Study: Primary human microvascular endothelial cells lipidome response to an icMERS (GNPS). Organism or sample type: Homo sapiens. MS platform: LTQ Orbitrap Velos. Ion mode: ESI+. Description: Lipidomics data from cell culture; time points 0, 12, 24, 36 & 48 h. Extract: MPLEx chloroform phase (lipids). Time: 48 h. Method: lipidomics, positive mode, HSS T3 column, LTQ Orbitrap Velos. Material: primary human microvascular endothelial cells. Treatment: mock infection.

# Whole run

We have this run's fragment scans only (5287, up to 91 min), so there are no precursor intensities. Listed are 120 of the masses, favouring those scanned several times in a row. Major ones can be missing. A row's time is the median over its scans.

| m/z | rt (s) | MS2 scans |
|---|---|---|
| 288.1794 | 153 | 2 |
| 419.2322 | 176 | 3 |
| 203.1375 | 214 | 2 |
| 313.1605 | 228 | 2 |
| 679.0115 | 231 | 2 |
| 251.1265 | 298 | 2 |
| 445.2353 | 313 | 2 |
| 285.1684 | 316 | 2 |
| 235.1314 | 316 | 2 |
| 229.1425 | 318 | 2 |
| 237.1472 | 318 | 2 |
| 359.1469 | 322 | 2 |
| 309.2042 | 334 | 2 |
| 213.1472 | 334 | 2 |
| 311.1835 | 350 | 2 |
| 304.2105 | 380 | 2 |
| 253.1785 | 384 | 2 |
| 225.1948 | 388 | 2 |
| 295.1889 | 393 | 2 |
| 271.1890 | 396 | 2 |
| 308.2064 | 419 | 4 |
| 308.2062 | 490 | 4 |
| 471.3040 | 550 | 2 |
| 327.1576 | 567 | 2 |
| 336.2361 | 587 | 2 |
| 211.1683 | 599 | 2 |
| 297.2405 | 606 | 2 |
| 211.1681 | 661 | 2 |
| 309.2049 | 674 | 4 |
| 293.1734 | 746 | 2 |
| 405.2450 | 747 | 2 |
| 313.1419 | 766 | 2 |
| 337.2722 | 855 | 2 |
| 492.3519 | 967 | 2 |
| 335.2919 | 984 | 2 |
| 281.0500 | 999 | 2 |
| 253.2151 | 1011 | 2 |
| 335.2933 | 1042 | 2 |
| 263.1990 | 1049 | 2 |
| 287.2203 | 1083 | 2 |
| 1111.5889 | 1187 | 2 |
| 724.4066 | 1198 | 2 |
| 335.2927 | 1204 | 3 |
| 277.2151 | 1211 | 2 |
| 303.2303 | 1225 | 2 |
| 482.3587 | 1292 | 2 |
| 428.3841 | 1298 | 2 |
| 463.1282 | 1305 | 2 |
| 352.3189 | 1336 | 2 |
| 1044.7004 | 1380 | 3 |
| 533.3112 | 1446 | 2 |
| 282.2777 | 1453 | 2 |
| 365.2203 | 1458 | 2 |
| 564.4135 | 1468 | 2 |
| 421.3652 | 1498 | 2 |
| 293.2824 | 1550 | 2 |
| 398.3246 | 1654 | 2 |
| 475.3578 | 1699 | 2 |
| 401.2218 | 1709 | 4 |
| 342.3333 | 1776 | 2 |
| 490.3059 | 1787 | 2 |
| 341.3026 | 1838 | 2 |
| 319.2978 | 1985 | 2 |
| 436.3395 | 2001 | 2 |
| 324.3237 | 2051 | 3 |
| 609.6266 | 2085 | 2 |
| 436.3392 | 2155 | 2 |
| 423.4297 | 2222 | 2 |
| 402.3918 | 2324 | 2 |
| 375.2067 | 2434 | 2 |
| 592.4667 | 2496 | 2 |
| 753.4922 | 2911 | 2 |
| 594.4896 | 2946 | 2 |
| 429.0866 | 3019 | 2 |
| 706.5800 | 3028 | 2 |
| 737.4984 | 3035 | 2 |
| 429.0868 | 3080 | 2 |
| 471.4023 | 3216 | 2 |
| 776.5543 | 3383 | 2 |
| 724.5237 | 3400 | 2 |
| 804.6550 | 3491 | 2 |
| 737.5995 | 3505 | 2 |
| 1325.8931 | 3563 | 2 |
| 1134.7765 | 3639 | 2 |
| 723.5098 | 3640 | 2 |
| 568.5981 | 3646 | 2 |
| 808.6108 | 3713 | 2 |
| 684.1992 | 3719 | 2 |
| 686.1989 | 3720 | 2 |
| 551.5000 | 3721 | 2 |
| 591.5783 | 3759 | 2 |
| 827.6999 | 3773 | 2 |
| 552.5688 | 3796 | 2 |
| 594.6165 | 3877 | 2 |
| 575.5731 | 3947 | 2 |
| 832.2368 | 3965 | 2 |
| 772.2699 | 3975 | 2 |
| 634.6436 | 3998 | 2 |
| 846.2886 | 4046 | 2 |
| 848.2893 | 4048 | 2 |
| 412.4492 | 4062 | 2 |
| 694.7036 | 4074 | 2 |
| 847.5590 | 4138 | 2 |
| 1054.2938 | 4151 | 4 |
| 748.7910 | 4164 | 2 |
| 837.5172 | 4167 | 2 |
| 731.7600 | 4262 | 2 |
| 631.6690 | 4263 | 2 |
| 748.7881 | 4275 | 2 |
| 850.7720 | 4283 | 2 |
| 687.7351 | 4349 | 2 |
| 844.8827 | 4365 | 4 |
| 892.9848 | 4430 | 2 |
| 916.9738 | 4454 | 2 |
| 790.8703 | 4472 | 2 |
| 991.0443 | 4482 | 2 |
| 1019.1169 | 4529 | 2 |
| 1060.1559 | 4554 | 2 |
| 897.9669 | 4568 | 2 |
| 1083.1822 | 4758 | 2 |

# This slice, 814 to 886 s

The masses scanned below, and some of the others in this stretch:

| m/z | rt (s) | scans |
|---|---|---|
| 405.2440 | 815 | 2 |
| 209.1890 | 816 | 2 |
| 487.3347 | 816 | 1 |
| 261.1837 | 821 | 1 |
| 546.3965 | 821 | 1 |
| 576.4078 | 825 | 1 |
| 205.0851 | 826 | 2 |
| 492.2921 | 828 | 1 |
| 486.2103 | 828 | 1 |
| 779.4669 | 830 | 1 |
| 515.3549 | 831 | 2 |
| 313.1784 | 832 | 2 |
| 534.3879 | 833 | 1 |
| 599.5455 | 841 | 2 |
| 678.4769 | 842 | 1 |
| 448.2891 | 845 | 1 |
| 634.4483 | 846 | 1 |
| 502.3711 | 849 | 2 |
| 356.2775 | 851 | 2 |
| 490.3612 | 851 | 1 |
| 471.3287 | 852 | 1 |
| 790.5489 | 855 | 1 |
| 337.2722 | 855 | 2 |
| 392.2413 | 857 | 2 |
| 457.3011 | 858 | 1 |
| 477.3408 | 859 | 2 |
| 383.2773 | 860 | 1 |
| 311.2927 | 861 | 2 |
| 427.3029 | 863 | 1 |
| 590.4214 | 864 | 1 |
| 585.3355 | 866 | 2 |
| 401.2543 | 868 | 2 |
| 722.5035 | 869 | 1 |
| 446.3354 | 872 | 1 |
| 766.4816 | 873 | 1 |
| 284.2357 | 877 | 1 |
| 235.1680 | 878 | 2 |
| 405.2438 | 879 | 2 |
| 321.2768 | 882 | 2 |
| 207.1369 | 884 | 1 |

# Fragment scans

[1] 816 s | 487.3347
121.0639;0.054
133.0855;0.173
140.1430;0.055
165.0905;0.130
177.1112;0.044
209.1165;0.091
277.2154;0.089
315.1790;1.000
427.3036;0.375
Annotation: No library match. Tentative formulas, best first: C25H47N2O7+ 0.53. Assuming C25H47N2O7+: assigned ions: 427.3036 C24H43O6+, 315.1790 C16H27O6+, 277.2154 C18H29O2+, 209.1165 C12H17O3+, 165.0905 C10H13O2+, 140.1430 C9H18N+.

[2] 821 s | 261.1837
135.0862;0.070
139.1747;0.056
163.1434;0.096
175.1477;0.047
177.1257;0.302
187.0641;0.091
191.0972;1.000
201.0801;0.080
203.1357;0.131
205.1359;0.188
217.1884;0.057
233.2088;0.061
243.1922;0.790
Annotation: Ion formula C17H25O2+; adduct and structure open. This scan alone may not settle the call. Some main peaks are unassigned, so the spectrum may be mixed.

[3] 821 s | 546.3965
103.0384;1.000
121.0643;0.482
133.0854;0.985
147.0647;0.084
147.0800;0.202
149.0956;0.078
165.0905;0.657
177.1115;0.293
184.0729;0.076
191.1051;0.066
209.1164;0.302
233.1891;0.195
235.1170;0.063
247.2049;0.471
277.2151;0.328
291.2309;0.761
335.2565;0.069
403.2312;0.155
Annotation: Fragments: 291.2309 C19H31O2+, 103.0384 C4H7O3+. Tentatively CCCCCCCCCc1ccc(OCCOCCOCCOCCOCCOCCOCCO)cc1 or a related isomer (C29H52O8, [M+NH4]+). Estimated probability 0.51.
Structure candidates for C29H52O8 [M+NH4]+, most likely first: CCCCCCCCCc1ccc(OCCOCCOCCOCCOCCOCCOCCO)cc1: 0.21 | CCCCCCC(C)(C)c1ccc(OCCOCCOCCOCCOCCOCCOCCO)cc1: 0.17 | none of these: 0.62

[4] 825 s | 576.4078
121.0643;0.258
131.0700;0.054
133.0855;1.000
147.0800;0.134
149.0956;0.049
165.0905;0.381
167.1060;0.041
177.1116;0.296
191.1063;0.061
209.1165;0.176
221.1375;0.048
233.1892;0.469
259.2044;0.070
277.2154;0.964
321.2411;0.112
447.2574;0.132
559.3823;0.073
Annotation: Fragments: 277.2154 C18H29O2+, 233.1892 C16H25O+, 133.0855 C6H13O3+. [M+NH4]+ of C30H54O9; best candidate, uncertain: Anapoe-X-114, CC(C)(C)CC(C)(C)c1ccc(OCCOCCOCCOCCOCCOCCOCCOCCO)cc1. Estimated probability 0.61. Class: Benzene and substituted derivatives.
Structure candidates for C30H54O9 [M+NH4]+, most likely first: Anapoe-X-114, CC(C)(C)CC(C)(C)c1ccc(OCCOCCOCCOCCOCCOCCOCCOCCO)cc1: 0.61 | none of these: 0.39

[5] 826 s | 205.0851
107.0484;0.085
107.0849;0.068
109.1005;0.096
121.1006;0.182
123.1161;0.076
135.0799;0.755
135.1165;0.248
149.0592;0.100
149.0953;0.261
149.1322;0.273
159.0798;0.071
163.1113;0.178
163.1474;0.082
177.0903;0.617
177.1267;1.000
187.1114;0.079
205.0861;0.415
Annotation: Tentative composition C12H13O3+. Estimated probability 0.71.

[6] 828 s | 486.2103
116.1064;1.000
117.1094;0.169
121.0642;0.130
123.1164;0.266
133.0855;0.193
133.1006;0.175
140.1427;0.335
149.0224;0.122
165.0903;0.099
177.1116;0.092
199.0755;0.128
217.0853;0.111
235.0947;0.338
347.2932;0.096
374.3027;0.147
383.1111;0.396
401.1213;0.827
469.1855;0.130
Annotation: Assigned ions: 401.1213 C21H21O8+, 383.1111 C21H19O7+, 235.0947 C13H15O4+, 133.1006 C10H13+, 133.0855 C6H13O3+, 123.1164 C9H15+. Tentative composition C26H32NO8+. Estimated probability 0.73.

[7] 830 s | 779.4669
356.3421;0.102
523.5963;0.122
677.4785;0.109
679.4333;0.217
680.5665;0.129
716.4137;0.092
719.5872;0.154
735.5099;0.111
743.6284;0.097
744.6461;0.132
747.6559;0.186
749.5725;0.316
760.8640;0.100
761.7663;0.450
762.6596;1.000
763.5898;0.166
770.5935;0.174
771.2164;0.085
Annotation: Tentative composition C44H68NaO10+. Some main peaks are unassigned, so the spectrum may be mixed.

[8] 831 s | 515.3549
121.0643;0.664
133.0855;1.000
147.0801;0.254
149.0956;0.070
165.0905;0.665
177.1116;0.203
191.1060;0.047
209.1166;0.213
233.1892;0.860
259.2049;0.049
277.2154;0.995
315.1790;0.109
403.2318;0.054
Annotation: Assigned product ions: 277.2154 C18H29O2+, 233.1892 C16H25O+, 165.0905 C10H13O2+. [M+H]+ of C28H50O8; best candidate, uncertain: CC(C)(C)CC(C)(C)c1ccc(OCCOCCOCCOCCOCCOCCOCCO)cc1. Estimated probability 0.67.
Structure candidates for C28H50O8 [M+H]+, most likely first: CC(C)(C)CC(C)(C)c1ccc(OCCOCCOCCOCCOCCOCCOCCO)cc1: 0.67 | CCCCCCCCc1ccc(OCCOCCOCCOCCOCCOCCOCCO)cc1: 0.03 | none of these: 0.30

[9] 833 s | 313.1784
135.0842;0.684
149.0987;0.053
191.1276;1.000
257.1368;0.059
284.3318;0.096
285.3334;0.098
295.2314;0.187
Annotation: Ion formula C20H25O3+; adduct and structure open. This scan alone may not settle the call. Some main peaks are unassigned, so the spectrum may be mixed.

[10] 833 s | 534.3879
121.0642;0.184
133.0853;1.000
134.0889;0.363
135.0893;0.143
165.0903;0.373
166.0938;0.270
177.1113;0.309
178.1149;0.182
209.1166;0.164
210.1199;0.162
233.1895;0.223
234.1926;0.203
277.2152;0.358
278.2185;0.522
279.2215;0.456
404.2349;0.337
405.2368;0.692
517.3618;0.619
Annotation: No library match. Tentative formulas, best first: C30H52N3O5+ 0.72. Assuming C30H52N3O5+: peaks explained: 517.3618 C30H49N2O5+, 405.2368 C22H33N2O5+, 277.2152 C18H29O2+, 165.0903 C10H13O2+. Losses from the precursor: NH3 to 517.3618.

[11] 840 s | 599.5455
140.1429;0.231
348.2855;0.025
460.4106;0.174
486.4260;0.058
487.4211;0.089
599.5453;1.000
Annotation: Assigned ions: 460.4106 C26H50N7+, 140.1429 C9H18N+. C35H67N8+; most likely C35H66N8 as [M+H]+. No structure assigned. Estimated probability 0.88. Class: Organonitrogen compounds.
Structure candidates for C35H66N8 [M+H]+, most likely first: CC(C)(C)CC(C)(C)Nc1nc2nc(n1)N(C1CC(C)(C)NC(C)(C)C1)CCCCCCN2C1CC(C)(C)NC(C)(C)C1: 0.25 | Cc1nc(NC2CCCCC2)nc(N(CCCCCCN(C)C2CC(C)(C)NC(C)(C)C2)C2CC(C)(C)NC(C)(C)C2)n1: 0.06 | none of these: 0.69

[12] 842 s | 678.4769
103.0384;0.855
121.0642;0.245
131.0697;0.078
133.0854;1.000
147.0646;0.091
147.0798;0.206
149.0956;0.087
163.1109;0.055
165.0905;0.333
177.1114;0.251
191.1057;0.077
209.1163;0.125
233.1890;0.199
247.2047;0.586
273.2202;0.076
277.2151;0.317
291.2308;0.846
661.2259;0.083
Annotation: Fragments: 291.2308 C19H31O2+, 247.2047 C17H27O+, 133.0854 C6H13O3+, 103.0384 C4H7O3+. C35H68NO11+; most likely C35H64O11 as [M+NH4]+. No structure assigned. Estimated probability 0.83.
Structure candidates for C35H64O11 [M+NH4]+, most likely first: CCCCCCCCCc1ccc(OCCOCCOCCOCCOCCOCCOCCOCCOCCOCCO)cc1: 0.44 | none of these: 0.56

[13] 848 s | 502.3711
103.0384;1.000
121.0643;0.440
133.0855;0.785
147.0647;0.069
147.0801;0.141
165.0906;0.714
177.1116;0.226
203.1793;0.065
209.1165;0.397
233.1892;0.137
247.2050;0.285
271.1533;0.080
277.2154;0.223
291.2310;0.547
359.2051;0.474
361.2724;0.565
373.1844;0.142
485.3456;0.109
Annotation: Fragment formulas: 359.2051 C18H31O7+, 165.0906 C10H13O2+, 121.0643 C8H9O+, 103.0384 C4H7O3+. Tentatively CCCCCCCCCc1ccc(OCCOCCOCCOCCOCCOCCO)cc1 or a related isomer (C27H48O7, [M+NH4]+). Estimated probability 0.51.
Structure candidates for C27H48O7 [M+NH4]+, most likely first: CCCCCCCCCc1ccc(OCCOCCOCCOCCOCCOCCO)cc1: 0.21 | CCCCCCC(C)(C)c1ccc(OCCOCCOCCOCCOCCOCCO)cc1: 0.09 | none of these: 0.70

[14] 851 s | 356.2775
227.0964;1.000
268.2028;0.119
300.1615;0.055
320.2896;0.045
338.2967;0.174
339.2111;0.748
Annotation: Ion formula C20H38NO4+; adduct and structure open. This scan alone may not settle the call. Some main peaks are unassigned, so the spectrum may be mixed.

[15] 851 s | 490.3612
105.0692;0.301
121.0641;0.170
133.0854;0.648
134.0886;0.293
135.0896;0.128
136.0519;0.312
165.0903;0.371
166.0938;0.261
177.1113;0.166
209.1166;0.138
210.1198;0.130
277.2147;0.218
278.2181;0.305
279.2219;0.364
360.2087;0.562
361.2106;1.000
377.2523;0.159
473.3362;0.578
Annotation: Tentative composition C26H50NO7+. What was isolated is the M+2 isotope of that ion.

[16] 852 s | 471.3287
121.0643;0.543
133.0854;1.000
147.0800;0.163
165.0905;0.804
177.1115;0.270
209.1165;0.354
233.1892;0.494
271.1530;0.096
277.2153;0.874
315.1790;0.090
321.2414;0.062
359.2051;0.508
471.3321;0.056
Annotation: Peaks explained: 277.2153 C18H29O2+, 165.0905 C10H13O2+, 121.0643 C8H9O+. [M+H]+ of C26H46O7; best candidate, uncertain: CC(C)(C)CC(C)(C)c1ccc(OCCOCCOCCOCCOCCOCCO)cc1. Estimated probability 0.67.
Structure candidates for C26H46O7 [M+H]+, most likely first: CC(C)(C)CC(C)(C)c1ccc(OCCOCCOCCOCCOCCOCCO)cc1: 0.67 | none of these: 0.33

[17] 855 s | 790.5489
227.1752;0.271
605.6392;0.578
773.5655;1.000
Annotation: Tentative composition C38H80NO15+. This scan alone may not settle the call. Some main peaks are unassigned, so the spectrum may be mixed.

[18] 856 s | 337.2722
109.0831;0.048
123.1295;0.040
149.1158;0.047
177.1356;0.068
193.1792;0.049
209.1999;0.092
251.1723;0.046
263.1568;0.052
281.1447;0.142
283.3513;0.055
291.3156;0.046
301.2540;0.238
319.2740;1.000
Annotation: Tentative composition C21H37O3+. Some main peaks are unassigned, so the spectrum may be mixed.

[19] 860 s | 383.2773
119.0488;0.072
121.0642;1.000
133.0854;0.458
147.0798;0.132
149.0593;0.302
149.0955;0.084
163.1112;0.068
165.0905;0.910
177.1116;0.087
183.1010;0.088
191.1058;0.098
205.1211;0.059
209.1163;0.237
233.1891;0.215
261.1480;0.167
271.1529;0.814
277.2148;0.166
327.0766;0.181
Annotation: Assigned product ions: 271.1529 C14H23O5+, 233.1891 C16H25O+, 209.1163 C12H17O3+, 165.0905 C10H13O2+, 149.0593 C9H9O2+, 121.0642 C8H9O+. [M+H]+ of C22H38O5, probably Triton X-45(n=4), CC(C)(C)CC(C)(C)c1ccc(OCCOCCOCCOCCO)cc1. Estimated probability 0.75. Class: Benzene and substituted derivatives.
Structure candidates for C22H38O5 [M+H]+, most likely first: Triton X-45(n=4), CC(C)(C)CC(C)(C)c1ccc(OCCOCCOCCOCCO)cc1: 0.75 | none of these: 0.25

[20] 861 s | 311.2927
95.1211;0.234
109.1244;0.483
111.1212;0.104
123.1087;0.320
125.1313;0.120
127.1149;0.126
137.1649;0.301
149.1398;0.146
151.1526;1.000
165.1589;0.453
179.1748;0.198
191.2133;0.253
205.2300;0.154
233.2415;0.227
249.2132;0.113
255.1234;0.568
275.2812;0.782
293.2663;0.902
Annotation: Tentative composition C20H39O2+. Some main peaks are unassigned, so the spectrum may be mixed.

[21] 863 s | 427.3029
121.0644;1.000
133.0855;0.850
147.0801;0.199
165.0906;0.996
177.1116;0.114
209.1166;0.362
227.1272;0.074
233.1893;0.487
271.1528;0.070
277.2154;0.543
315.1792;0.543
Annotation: Fragment formulas: 165.0906 C10H13O2+, 121.0644 C8H9O+. [M+H]+ of C24H42O6; best candidate, uncertain: CC(C)(C)CC(C)(C)c1ccc(OCCOCCOCCOCCOCCO)cc1. Estimated probability 0.69.
Structure candidates for C24H42O6 [M+H]+, most likely first: CC(C)(C)CC(C)(C)c1ccc(OCCOCCOCCOCCOCCO)cc1: 0.69 | CCCCCC(C)(C)c1ccc(OCCOCCOCCOCCOCCO)cc1: 0.04 | none of these: 0.27

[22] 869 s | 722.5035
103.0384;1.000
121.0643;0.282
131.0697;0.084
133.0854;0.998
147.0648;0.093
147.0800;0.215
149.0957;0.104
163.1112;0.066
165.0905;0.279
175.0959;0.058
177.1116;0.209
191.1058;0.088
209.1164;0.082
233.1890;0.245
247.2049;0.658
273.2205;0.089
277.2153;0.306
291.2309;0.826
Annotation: Assigned ions: 291.2309 C19H31O2+, 277.2153 C18H29O2+, 247.2049 C17H27O+, 133.0854 C6H13O3+, 121.0643 C8H9O+, 103.0384 C4H7O3+. Tentatively CCCCCCCCCc1ccc(OCCOCCOCCOCCOCCOCCOCCOCCOCCOCCOCCO)cc1 or a related isomer (C37H68O12, [M+NH4]+). Estimated probability 0.52. Class: Phenol ethers.
Structure candidates for C37H68O12 [M+NH4]+, most likely first: CCCCCCCCCc1ccc(OCCOCCOCCOCCOCCOCCOCCOCCOCCOCCOCCO)cc1: 0.39 | CCCCCCC(C)(C)c1ccc(OCCOCCOCCOCCOCCOCCOCCOCCOCCOCCOCCO)cc1: 0.05 | CCC(C)CCC(CC)c1ccc(OCCOCCOCCOCCOCCOCCOCCOCCOCCOCCOCCO)cc1: 0.05 | CCCCCC(C)(CC)c1ccc(OCCOCCOCCOCCOCCOCCOCCOCCOCCOCCOCCO)cc1: 0.04 | none of these: 0.47

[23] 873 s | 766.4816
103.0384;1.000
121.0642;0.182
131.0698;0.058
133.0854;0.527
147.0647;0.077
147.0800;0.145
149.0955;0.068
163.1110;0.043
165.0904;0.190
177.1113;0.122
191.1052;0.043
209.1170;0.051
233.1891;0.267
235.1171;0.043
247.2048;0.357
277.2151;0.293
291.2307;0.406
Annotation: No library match. No confident formula. Low-mass fragments fit 149.0955 C10H13O+, 133.0854 C6H13O3+, 131.0698 C6H11O3+, 121.0642 C8H9O+, 103.0384 C4H7O3+.

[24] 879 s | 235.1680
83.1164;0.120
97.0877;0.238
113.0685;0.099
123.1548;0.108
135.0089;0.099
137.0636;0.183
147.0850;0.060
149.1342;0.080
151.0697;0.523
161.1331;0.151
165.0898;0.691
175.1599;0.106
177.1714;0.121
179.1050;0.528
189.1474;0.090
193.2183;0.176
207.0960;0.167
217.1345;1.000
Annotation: Assigned product ions: 179.1050 C11H15O2+, 165.0898 C10H13O2+. Tentative composition C15H23O2+. Some main peaks are unassigned, so the spectrum may be mixed.

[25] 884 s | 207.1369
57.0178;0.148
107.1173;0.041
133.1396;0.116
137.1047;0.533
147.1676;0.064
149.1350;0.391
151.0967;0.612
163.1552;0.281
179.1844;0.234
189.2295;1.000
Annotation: Ion formula C13H19O2+; adduct and structure open. This scan alone may not settle the call. Some main peaks are unassigned, so the spectrum may be mixed.

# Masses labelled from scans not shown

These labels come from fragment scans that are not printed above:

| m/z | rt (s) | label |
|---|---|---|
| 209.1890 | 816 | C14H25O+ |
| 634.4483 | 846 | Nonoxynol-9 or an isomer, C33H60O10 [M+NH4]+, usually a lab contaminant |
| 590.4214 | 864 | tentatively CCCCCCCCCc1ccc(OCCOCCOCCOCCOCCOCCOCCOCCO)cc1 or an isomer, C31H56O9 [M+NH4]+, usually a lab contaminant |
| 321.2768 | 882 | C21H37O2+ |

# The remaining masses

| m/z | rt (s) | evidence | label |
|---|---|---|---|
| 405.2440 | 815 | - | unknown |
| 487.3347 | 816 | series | likely an ethoxylated polymer, one of a series with steps of C2H4O |
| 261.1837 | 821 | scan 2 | probably C17H25O2+ (the spectrum may be mixed) |
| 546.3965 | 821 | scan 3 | tentatively CCCCCCCCCc1ccc(OCCOCCOCCOCCOCCOCCOCCO)cc1 or an isomer, C29H52O8 [M+NH4]+, usually a lab contaminant |
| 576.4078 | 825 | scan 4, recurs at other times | tentatively Anapoe-X-114, C30H54O9 [M+NH4]+, usually a lab contaminant (perhaps background, or a peak's tail) |
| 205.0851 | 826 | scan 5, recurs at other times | tentatively C12H13O3+ (perhaps background, or a peak's tail) |
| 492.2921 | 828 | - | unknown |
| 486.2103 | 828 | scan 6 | tentatively C26H32NO8+ |
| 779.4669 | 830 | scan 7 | tentatively C44H68NaO10+ (the spectrum may be mixed) |
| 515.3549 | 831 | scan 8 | tentatively CC(C)(C)CC(C)(C)c1ccc(OCCOCCOCCOCCOCCOCCOCCO)cc1, C28H50O8 [M+H]+, usually a lab contaminant |
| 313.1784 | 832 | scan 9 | probably C20H25O3+ (the spectrum may be mixed) |
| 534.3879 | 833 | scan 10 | unknown |
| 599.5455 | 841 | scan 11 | probably C35H66N8 [M+H]+ |
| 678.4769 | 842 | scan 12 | probably C35H64O11 [M+NH4]+ |
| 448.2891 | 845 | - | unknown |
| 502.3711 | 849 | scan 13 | tentatively CCCCCCCCCc1ccc(OCCOCCOCCOCCOCCOCCO)cc1 or an isomer, C27H48O7 [M+NH4]+, usually a lab contaminant |
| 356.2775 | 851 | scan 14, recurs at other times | probably C20H38NO4+ (the spectrum may be mixed) (perhaps background, or a peak's tail) |
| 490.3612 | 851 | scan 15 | perhaps an isotope peak of C26H50NO7+ |
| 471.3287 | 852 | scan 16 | tentatively CC(C)(C)CC(C)(C)c1ccc(OCCOCCOCCOCCOCCOCCO)cc1, C26H46O7 [M+H]+, usually a lab contaminant |
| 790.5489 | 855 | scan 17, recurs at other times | tentatively C38H80NO15+ (the spectrum may be mixed) (perhaps background, or a peak's tail) |
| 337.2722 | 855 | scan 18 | tentatively C21H37O3+ (the spectrum may be mixed) |
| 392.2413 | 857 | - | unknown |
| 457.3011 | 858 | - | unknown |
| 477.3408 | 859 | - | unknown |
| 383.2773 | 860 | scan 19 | likely Triton X-45(n=4), C22H38O5 [M+H]+, usually a lab contaminant |
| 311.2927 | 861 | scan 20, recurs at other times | tentatively C20H39O2+ (the spectrum may be mixed) (perhaps background, or a peak's tail) |
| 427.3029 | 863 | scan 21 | tentatively CC(C)(C)CC(C)(C)c1ccc(OCCOCCOCCOCCOCCO)cc1, C24H42O6 [M+H]+, usually a lab contaminant |
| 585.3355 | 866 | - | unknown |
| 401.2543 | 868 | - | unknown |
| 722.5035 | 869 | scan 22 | tentatively CCCCCCCCCc1ccc(OCCOCCOCCOCCOCCOCCOCCOCCOCCOCCOCCO)cc1 or an isomer, C37H68O12 [M+NH4]+, usually a lab contaminant |
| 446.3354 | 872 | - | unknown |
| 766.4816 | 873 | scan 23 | unknown |
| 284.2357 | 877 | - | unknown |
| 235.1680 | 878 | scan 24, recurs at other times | tentatively C15H23O2+ (the spectrum may be mixed) (perhaps background, or a peak's tail) |
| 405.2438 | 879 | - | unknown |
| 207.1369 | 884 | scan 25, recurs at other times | probably C13H19O2+ (the spectrum may be mixed) (perhaps background, or a peak's tail) |